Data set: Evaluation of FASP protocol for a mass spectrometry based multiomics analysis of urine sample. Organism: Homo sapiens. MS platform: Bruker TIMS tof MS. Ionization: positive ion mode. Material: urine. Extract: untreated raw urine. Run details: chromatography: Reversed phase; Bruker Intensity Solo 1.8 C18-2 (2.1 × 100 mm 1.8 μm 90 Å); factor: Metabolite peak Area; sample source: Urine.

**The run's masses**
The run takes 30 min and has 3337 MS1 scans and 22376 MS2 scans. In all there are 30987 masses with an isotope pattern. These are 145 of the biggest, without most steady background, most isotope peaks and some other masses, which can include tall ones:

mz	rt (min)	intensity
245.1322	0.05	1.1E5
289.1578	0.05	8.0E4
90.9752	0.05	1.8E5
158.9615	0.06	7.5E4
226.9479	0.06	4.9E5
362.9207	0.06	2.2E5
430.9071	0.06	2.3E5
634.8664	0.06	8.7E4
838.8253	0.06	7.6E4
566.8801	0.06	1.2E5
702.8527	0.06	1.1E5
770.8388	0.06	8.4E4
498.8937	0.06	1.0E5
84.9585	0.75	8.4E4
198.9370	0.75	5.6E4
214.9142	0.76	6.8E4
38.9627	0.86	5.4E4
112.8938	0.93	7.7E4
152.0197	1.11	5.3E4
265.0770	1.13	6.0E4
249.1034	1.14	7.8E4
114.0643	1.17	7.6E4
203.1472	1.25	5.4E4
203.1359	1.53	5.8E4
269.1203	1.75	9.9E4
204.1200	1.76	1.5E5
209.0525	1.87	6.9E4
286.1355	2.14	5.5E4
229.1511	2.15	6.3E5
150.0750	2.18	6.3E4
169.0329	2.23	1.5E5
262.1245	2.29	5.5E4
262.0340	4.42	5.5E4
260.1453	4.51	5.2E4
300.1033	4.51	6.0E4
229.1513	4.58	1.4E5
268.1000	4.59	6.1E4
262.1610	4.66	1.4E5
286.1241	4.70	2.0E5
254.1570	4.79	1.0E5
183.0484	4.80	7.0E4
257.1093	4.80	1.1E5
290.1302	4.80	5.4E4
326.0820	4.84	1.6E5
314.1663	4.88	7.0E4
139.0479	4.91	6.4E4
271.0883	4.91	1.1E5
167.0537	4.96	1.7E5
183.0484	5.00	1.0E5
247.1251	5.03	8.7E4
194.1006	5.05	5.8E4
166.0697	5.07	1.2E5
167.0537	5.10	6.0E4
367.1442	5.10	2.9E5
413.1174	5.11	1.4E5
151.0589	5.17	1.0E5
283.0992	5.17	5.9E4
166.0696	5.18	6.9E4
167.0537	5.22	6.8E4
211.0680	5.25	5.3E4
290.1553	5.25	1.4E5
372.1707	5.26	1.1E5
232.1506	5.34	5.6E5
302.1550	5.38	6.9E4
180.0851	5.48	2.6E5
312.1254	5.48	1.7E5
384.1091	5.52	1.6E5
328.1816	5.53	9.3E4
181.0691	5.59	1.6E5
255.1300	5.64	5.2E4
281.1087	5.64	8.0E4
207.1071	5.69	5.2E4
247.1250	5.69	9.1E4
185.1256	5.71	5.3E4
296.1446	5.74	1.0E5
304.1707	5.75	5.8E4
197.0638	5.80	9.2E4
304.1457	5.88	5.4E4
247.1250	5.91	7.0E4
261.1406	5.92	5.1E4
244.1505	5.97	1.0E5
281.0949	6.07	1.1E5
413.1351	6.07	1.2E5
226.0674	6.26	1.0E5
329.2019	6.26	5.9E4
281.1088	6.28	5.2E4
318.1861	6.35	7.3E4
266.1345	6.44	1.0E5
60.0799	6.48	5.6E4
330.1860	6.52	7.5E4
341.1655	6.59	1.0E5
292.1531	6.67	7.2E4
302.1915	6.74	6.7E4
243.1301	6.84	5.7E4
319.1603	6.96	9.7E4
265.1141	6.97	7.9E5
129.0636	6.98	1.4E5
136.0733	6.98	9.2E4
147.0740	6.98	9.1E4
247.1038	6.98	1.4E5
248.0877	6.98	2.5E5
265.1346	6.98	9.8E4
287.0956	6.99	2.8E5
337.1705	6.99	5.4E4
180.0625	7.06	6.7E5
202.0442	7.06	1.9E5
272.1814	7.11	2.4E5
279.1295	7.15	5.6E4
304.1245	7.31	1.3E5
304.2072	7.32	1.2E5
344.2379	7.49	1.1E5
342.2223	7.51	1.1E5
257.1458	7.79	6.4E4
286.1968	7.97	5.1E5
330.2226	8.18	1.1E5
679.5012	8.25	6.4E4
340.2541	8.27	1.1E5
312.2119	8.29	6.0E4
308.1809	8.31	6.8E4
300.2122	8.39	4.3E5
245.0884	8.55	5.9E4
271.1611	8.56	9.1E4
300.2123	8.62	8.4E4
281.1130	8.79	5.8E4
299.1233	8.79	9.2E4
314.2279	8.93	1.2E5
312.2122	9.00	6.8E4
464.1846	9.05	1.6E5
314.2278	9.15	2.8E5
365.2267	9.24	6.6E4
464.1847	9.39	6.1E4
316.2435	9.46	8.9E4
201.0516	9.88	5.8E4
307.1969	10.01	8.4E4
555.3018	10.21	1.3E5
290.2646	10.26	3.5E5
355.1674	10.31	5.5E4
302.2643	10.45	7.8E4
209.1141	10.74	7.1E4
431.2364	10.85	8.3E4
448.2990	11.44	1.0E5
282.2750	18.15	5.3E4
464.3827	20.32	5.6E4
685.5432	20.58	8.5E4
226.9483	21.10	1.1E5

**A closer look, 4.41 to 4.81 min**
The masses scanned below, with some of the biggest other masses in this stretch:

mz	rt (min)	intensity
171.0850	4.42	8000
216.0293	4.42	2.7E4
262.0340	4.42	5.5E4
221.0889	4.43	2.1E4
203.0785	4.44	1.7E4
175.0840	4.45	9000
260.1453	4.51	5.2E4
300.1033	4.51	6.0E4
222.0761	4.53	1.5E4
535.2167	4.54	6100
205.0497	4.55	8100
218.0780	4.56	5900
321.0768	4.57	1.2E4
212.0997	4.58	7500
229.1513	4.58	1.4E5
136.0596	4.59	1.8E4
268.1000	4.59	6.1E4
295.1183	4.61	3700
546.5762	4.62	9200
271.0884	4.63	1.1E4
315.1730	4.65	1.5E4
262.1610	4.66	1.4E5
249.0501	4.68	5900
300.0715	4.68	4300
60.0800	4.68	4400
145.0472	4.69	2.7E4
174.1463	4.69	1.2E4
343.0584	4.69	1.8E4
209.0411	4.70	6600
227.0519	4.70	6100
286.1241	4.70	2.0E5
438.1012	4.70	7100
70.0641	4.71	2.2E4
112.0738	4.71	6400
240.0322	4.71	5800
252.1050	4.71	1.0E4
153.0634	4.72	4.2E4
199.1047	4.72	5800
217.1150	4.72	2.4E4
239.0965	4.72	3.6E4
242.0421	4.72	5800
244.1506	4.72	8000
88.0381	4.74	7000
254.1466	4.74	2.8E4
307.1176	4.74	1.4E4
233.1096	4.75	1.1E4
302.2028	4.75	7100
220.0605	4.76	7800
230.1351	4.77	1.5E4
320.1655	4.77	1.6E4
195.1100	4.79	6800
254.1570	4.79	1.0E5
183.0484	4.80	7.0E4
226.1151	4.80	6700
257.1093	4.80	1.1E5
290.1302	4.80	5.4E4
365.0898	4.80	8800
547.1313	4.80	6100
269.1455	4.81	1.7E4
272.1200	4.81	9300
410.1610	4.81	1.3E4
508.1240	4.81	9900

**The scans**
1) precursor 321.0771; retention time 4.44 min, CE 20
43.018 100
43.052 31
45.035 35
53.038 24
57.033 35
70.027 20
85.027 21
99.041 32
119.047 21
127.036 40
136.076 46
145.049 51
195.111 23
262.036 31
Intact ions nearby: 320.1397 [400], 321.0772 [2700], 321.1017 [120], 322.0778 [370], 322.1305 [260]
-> Best ion formula, uncertain: C12H17O10+. This scan alone may not settle the call.

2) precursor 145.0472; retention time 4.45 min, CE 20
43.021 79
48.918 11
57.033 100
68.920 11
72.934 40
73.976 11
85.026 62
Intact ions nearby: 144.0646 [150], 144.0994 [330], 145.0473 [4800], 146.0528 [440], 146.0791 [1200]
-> Composition C6H9O4+; not identified further. This scan alone may not settle the call. Much of the strong signal is not assigned to this ion.

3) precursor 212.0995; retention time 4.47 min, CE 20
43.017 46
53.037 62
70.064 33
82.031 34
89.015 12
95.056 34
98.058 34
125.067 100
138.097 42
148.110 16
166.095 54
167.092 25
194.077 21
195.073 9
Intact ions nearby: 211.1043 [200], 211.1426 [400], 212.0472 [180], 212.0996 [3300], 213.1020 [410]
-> Best ion formula, uncertain: C9H14N3O3+. This scan alone may not settle the call.

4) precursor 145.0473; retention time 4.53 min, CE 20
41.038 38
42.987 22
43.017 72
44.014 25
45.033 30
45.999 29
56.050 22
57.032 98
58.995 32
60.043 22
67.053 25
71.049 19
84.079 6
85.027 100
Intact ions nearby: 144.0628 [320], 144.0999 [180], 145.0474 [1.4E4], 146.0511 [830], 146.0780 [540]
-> Composition C6H9O4+; not identified further. This scan alone may not settle the call. Confidence 0.95.
Peak formulas, by exact mass:
  41.038 C3H5+
  43.017 C2H3O+
  45.033 C2H5O+
  57.032 C3H5O+ (C3H4O3 lost)
  67.053 C5H7+ (CH2O4 lost)
  71.049 C4H7O+ (C2H2O3 lost)
  85.027 C4H5O2+ (C2H4O2 lost)

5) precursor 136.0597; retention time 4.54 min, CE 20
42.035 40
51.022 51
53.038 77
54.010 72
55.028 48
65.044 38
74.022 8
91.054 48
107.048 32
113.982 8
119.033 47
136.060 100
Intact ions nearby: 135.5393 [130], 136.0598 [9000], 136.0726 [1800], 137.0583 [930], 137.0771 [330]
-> Composition C5H6N5+; not identified further. This scan alone may not settle the call. Confidence 0.91.
Peak formulas, by exact mass:
  42.035 C2H4N+ (C3H2N4 lost)
  55.028 C2H3N2+ (C3H3N3 lost)
  119.033 C5H3N4+ (NH3 lost)
  136.060 C5H6N5+ precursor

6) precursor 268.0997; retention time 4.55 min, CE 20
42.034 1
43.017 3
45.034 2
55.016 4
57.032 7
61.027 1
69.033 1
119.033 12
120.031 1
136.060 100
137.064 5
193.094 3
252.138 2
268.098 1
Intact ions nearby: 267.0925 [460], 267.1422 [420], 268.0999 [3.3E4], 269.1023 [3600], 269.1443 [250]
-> Likely Adenosine, Nc1ncnc2c1ncn2C1OC(CO)C(O)C1O (C10H13N5O4, [M+H]+). Confidence 0.89.
Peak formulas, by exact mass:
  57.032 C3H5O+
Possible structures for C10H13N5O4 [M+H]+ (probability):
  89% Adenosine, Nc1ncnc2c1ncn2C1OC(CO)C(O)C1O
  11% none of these

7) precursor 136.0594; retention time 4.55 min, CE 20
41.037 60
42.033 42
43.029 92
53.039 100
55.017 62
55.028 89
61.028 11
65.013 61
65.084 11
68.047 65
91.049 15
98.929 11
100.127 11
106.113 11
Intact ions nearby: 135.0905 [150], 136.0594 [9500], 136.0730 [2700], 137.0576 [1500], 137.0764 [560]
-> Elutes with scan 6, whose fragments include this mass, so it may be a piece formed before the scan. Without that clue: Best ion formula, uncertain: C5H6N5+. This scan alone may not settle the call. Confidence 0.81.
Peak formulas, by exact mass:
  42.033 C2H4N+ (C3H2N4 lost)
  55.028 C2H3N2+ (C3H3N3 lost)
  65.013 C3HN2+ (C2H5N3 lost)

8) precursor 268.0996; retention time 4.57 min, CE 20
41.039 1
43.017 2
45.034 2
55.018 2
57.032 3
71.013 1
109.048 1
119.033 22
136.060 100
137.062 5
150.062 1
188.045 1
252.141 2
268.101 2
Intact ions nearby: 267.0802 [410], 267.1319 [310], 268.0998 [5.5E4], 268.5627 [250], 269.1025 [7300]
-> Likely Adenosine, Nc1ncnc2c1ncn2C1OC(CO)C(O)C1O (C10H13N5O4, [M+H]+). Confidence 0.89.
Possible structures for C10H13N5O4 [M+H]+ (probability):
  89% Adenosine, Nc1ncnc2c1ncn2C1OC(CO)C(O)C1O
  11% none of these

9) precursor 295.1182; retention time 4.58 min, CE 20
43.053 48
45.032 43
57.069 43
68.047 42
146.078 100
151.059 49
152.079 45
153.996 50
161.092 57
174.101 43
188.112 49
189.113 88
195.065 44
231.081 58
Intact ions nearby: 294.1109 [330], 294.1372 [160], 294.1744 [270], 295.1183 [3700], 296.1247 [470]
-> Low-mass fragments fit 57.069 C4H9+, 45.032 C2H5O+, 43.053 C3H7+.

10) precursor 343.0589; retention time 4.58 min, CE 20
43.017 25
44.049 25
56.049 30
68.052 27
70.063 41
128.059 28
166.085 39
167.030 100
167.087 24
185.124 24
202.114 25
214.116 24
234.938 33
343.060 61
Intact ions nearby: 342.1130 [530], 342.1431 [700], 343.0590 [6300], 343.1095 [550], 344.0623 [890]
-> Losses from the precursor: C6H8O6 to 167.030. Low-mass fragments fit 70.063 C4H8N+, 56.049 C3H6N+, 44.049 C2H6N+, 43.017 C2H3O+. Possible markers: 70.063 (proline immonium).

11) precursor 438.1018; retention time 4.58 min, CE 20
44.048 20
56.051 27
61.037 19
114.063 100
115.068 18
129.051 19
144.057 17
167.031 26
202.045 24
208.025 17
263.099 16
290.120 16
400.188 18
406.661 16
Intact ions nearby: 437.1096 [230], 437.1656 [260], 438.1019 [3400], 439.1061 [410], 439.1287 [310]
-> Low-mass fragments fit 56.051 C3H6N+, 44.048 C2H6N+.

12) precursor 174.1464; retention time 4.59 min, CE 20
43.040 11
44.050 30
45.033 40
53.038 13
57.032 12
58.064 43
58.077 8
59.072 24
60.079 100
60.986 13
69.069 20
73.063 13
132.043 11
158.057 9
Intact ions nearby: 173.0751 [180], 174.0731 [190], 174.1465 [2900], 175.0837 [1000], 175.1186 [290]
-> Level 3: related to the [M+H]+ ion of Valine betaine, CC(C)C(C(=O)[O-])[N+](C)(C)C, with +CH2 (+14.0157 Da). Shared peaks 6, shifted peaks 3. That gives C9H19NO2 ([M+H]+). The formula is firmer than the structure.
Peak formulas, by exact mass:
  44.050 C2H6N+
  45.033 C2H5O+
  53.038 C4H5+
  57.032 C3H5O+
  58.064 C3H8N+
  60.079 C3H10N+
  69.069 C5H9+
  73.063 C4H9O+

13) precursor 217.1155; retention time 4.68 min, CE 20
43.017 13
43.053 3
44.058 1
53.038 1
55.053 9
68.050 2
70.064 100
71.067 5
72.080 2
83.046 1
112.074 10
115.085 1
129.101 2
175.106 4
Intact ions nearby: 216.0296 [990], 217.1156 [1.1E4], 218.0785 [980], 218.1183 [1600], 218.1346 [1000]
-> Likely 2,5-Bis(acetylamino)pentanoic acid, CC(=O)NCCCC(NC(C)=O)C(=O)O (C9H16N2O4, [M+H]+). Confidence 0.82.
Peak formulas, by exact mass:
  43.017 C2H3O+
  55.053 C4H7+
  70.064 C4H8N+
  112.074 C6H10NO+
  175.106 C7H15N2O3+ (C2H2O lost)
Possible structures for C9H16N2O4 [M+H]+ (probability):
  82% 2,5-Bis(acetylamino)pentanoic acid, CC(=O)NCCCC(NC(C)=O)C(=O)O
  18% none of these

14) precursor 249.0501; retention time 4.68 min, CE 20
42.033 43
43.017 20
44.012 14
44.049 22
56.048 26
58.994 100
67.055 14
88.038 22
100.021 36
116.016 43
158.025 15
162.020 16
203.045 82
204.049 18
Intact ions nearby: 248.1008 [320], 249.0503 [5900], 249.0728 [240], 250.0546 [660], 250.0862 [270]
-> Losses from the precursor: CH2O2 to 203.045. Low-mass fragments fit 88.038 C3H6NO2+, 67.055 C5H7+, 56.048 C3H6N+, 44.049 C2H6N+, 43.017 C2H3O+, 42.033 C2H4N+.

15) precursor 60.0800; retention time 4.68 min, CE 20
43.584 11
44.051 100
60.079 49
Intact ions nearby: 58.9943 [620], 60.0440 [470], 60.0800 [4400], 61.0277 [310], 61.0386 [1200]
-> Best ion formula, uncertain: C3H10N+. Possibly formed in the source. Confidence 0.84.
Peak formulas, by exact mass:
  44.051 C2H6N+ (CH4 lost)
  60.079 C3H10N+ precursor

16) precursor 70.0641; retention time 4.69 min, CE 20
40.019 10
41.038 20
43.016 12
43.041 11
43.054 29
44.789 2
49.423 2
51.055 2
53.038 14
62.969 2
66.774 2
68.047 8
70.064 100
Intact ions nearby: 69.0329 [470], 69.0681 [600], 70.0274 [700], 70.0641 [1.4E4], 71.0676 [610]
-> Composition C4H8N+; not identified further. Possibly formed in the source. Confidence 0.98.
Peak formulas, by exact mass:
  40.019 C2H2N+ (C2H6 lost)
  41.038 C3H5+ (CH3N lost)
  43.054 C3H7+ (HCN lost)
  53.038 C4H5+ (NH3 lost)
  70.064 C4H8N+ precursor

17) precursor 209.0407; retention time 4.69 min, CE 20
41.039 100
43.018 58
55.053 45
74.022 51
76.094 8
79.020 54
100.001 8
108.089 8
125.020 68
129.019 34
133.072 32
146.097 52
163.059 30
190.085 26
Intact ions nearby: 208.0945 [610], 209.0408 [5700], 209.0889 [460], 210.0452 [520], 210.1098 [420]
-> Best ion formula, uncertain: C8H10NaO5+. This ion alone may not settle the call. Confidence 0.70.
Peak formulas, by exact mass:
  41.039 C3H5+
  43.018 C2H3O+
  55.053 C4H7+
  125.020 C4H6NaO3+ (C4H4O2 lost)
  129.019 C5H5O4+ (C3H5NaO lost)

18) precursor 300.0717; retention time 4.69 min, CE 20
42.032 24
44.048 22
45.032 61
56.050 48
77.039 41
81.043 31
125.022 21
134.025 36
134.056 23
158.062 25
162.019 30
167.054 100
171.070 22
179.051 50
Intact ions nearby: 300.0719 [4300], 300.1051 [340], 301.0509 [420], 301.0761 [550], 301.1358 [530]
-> Low-mass fragments fit 56.050 C3H6N+, 45.032 C2H5O+, 44.048 C2H6N+, 42.032 C2H4N+.

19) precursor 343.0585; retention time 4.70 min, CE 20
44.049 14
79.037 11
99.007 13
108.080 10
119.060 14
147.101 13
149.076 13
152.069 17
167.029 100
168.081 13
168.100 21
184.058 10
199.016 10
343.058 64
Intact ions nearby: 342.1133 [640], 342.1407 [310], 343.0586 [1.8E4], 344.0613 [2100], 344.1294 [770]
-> Best ion formula, uncertain: C12H16NaO10+. This ion alone may not settle the call.

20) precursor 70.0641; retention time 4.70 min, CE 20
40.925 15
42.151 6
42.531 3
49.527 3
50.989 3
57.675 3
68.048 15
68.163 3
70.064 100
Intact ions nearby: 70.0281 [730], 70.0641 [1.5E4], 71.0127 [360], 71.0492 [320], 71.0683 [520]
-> Composition C4H8N+; not identified further. This scan alone may not settle the call.

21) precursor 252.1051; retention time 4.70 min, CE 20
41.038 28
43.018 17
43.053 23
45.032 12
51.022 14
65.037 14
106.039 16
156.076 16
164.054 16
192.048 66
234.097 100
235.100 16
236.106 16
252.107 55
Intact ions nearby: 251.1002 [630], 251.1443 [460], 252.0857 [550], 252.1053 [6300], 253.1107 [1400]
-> Losses from the precursor: H2O to 234.097. Low-mass fragments fit 45.032 C2H5O+, 43.053 C3H7+, 43.018 C2H3O+, 41.038 C3H5+.

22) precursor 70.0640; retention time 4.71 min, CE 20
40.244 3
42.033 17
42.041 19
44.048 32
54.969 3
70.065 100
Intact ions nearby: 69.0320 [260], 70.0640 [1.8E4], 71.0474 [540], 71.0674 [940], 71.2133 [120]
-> Best ion formula, uncertain: C4H8N+. This scan alone may not settle the call. Confidence 0.88.
Peak formulas, by exact mass:
  42.033 C2H4N+ (C2H4 lost)
  44.048 C2H6N+ (C2H2 lost)
  70.065 C4H8N+ precursor

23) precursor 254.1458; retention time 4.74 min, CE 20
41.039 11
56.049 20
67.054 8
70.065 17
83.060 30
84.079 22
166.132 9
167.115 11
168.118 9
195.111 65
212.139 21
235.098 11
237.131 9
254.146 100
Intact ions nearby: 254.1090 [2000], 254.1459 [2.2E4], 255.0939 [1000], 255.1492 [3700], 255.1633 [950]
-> Low-mass fragments fit 84.079 C5H10N+, 70.065 C4H8N+, 56.049 C3H6N+, 41.039 C3H5+. Possible markers: 84.079 (lysine or pipecolate immonium), 70.065 (proline immonium).

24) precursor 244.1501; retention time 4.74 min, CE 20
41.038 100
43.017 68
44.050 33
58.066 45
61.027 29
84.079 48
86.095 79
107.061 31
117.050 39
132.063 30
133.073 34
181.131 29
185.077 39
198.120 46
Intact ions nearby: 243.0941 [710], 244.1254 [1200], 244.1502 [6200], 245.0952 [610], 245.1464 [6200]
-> Best ion formula, uncertain: C12H22NO4+. This scan alone may not settle the call. Confidence 0.69.
Peak formulas, by exact mass:
  41.038 C3H5+
  43.017 C2H3O+
  44.050 C2H6N+
  58.066 C3H8N+
  61.027 C2H5O2+
  84.079 C5H10N+
  86.095 C5H12N+
  132.063 C5H10NO3+

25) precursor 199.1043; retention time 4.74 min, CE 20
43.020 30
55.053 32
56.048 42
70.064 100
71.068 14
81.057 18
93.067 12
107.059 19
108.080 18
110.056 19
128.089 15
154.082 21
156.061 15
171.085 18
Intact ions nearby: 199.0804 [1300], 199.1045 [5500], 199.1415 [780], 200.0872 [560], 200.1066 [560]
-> Best ion formula, uncertain: C9H15N2O3+. This ion alone may not settle the call. Confidence 0.67.
Peak formulas, by exact mass:
  55.053 C4H7+
  56.048 C3H6N+
  70.064 C4H8N+
  107.059 C6H7N2+ (C3H8O3 lost)
  108.080 C7H10N+ (C2H5NO3 lost)

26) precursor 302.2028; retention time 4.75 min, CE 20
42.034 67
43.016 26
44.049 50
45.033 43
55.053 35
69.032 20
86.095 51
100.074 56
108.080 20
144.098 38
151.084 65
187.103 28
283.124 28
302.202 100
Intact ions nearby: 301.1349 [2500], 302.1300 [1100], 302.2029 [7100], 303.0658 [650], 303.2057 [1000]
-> Low-mass fragments fit 86.095 C5H12N+, 55.053 C4H7+, 45.033 C2H5O+, 44.049 C2H6N+, 43.016 C2H3O+, 42.034 C2H4N+. Possible markers: 86.095 (leucine or isoleucine immonium).

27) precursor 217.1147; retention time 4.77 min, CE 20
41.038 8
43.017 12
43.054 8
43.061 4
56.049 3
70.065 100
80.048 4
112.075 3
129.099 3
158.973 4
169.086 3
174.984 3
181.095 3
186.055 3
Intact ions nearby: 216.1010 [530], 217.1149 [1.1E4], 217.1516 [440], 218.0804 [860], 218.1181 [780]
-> Likely 2,5-Bis(acetylamino)pentanoic acid, CC(=O)NCCCC(NC(C)=O)C(=O)O (C9H16N2O4, [M+H]+). This scan alone may not settle the call. Confidence 0.77.
Peak formulas, by exact mass:
  41.038 C3H5+
  43.017 C2H3O+
  43.054 C3H7+
  70.065 C4H8N+
Possible structures for C9H16N2O4 [M+H]+ (probability):
  77% 2,5-Bis(acetylamino)pentanoic acid, CC(=O)NCCCC(NC(C)=O)C(=O)O
  23% none of these

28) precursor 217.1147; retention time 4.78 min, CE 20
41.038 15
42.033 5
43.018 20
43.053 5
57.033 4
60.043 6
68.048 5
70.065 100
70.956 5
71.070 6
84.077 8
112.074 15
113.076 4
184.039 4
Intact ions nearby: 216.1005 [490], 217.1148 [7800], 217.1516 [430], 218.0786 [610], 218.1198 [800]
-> Low-mass fragments fit 60.043 C2H6NO+, 42.033 C2H4N+. Formula candidates: C9H17N2O4+, score 0.33.

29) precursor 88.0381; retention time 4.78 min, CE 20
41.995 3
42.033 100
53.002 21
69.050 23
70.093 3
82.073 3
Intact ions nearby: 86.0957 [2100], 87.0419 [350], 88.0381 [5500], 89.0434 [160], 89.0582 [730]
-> Composition C3H6NO2+; not identified further. This scan alone may not settle the call. Confidence 0.91.
Peak formulas, by exact mass:
  42.033 C2H4N+ (CH2O2 lost)
  53.002 C3HO+ (H2O + NH3 lost)
Possible structures for C3H5NO2 [M+H]+ (probability):
  26% 2-Oxazolidinone, O=C1NCCO1
  4% Dehydroalanine, C=C(N)C(=O)O
  70% none of these

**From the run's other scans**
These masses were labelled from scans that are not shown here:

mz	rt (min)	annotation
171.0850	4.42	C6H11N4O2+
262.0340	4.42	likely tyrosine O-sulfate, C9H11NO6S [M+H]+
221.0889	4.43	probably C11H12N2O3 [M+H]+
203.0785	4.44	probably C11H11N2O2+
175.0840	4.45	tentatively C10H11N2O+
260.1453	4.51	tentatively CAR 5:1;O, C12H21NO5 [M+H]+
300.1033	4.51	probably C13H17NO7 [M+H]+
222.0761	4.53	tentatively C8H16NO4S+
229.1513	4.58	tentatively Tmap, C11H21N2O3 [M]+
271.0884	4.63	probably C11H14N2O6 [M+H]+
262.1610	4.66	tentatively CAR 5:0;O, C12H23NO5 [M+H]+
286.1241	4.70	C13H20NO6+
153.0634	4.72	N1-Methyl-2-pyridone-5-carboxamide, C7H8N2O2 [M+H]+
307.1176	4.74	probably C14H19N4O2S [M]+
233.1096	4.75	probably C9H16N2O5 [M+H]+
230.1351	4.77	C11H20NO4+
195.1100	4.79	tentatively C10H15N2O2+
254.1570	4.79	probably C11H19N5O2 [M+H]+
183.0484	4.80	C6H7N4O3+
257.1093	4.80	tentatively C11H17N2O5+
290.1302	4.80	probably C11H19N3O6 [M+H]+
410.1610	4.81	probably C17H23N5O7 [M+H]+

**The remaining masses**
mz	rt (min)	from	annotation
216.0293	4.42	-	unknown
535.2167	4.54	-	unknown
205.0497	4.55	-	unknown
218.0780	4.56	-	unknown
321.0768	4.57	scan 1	tentatively C12H17O10+
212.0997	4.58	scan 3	tentatively C9H14N3O3+
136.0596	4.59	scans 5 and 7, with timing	C5H6N5+, probably an in-source fragment of the molecule that gives 268.1000 (likely Adenosine)
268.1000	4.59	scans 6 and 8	likely Adenosine, C10H13N5O4 [M+H]+
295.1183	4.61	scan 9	unknown
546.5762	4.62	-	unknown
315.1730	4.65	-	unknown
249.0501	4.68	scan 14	unknown
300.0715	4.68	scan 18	unknown
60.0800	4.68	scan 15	tentatively C3H10N+
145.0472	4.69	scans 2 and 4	probably C6H9O4+ (the spectrum may be mixed)
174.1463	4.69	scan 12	probably C9H19NO2 [M+H]+
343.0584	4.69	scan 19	tentatively C12H16NaO10+
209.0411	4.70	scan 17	tentatively C8H10NaO5+
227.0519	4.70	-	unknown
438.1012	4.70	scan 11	unknown
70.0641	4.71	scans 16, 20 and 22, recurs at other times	C4H8N+ (perhaps background, or a peak's tail)
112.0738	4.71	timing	probably an in-source fragment of the molecule that gives 217.1150 (likely 2,5-Bis(acetylamino)pentanoic acid)
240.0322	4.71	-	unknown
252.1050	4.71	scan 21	unknown
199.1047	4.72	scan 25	tentatively C9H15N2O3+
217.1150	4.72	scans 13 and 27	likely 2,5-Bis(acetylamino)pentanoic acid, C9H16N2O4 [M+H]+
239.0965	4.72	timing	probably [M+Na]+ of the molecule that gives 217.1150 (likely 2,5-Bis(acetylamino)pentanoic acid)
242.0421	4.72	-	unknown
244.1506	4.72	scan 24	tentatively C12H22NO4+
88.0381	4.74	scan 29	probably C3H6NO2+
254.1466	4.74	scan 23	unknown
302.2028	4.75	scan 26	unknown
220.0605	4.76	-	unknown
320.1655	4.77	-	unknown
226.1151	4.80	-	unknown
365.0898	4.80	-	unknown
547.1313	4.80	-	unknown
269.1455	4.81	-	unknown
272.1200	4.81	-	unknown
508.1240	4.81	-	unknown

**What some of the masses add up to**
- At 4.59 min, 2 masses probably come from one molecule, likely Adenosine (C10H13N5O4): 268.1000 [M+H]+ and 136.0596 fragment.
- At 4.72 min, 3 masses probably come from one molecule, likely 2,5-Bis(acetylamino)pentanoic acid (C9H16N2O4): 217.1150 [M+H]+, 239.0965 [M+Na]+ and 112.0738 fragment.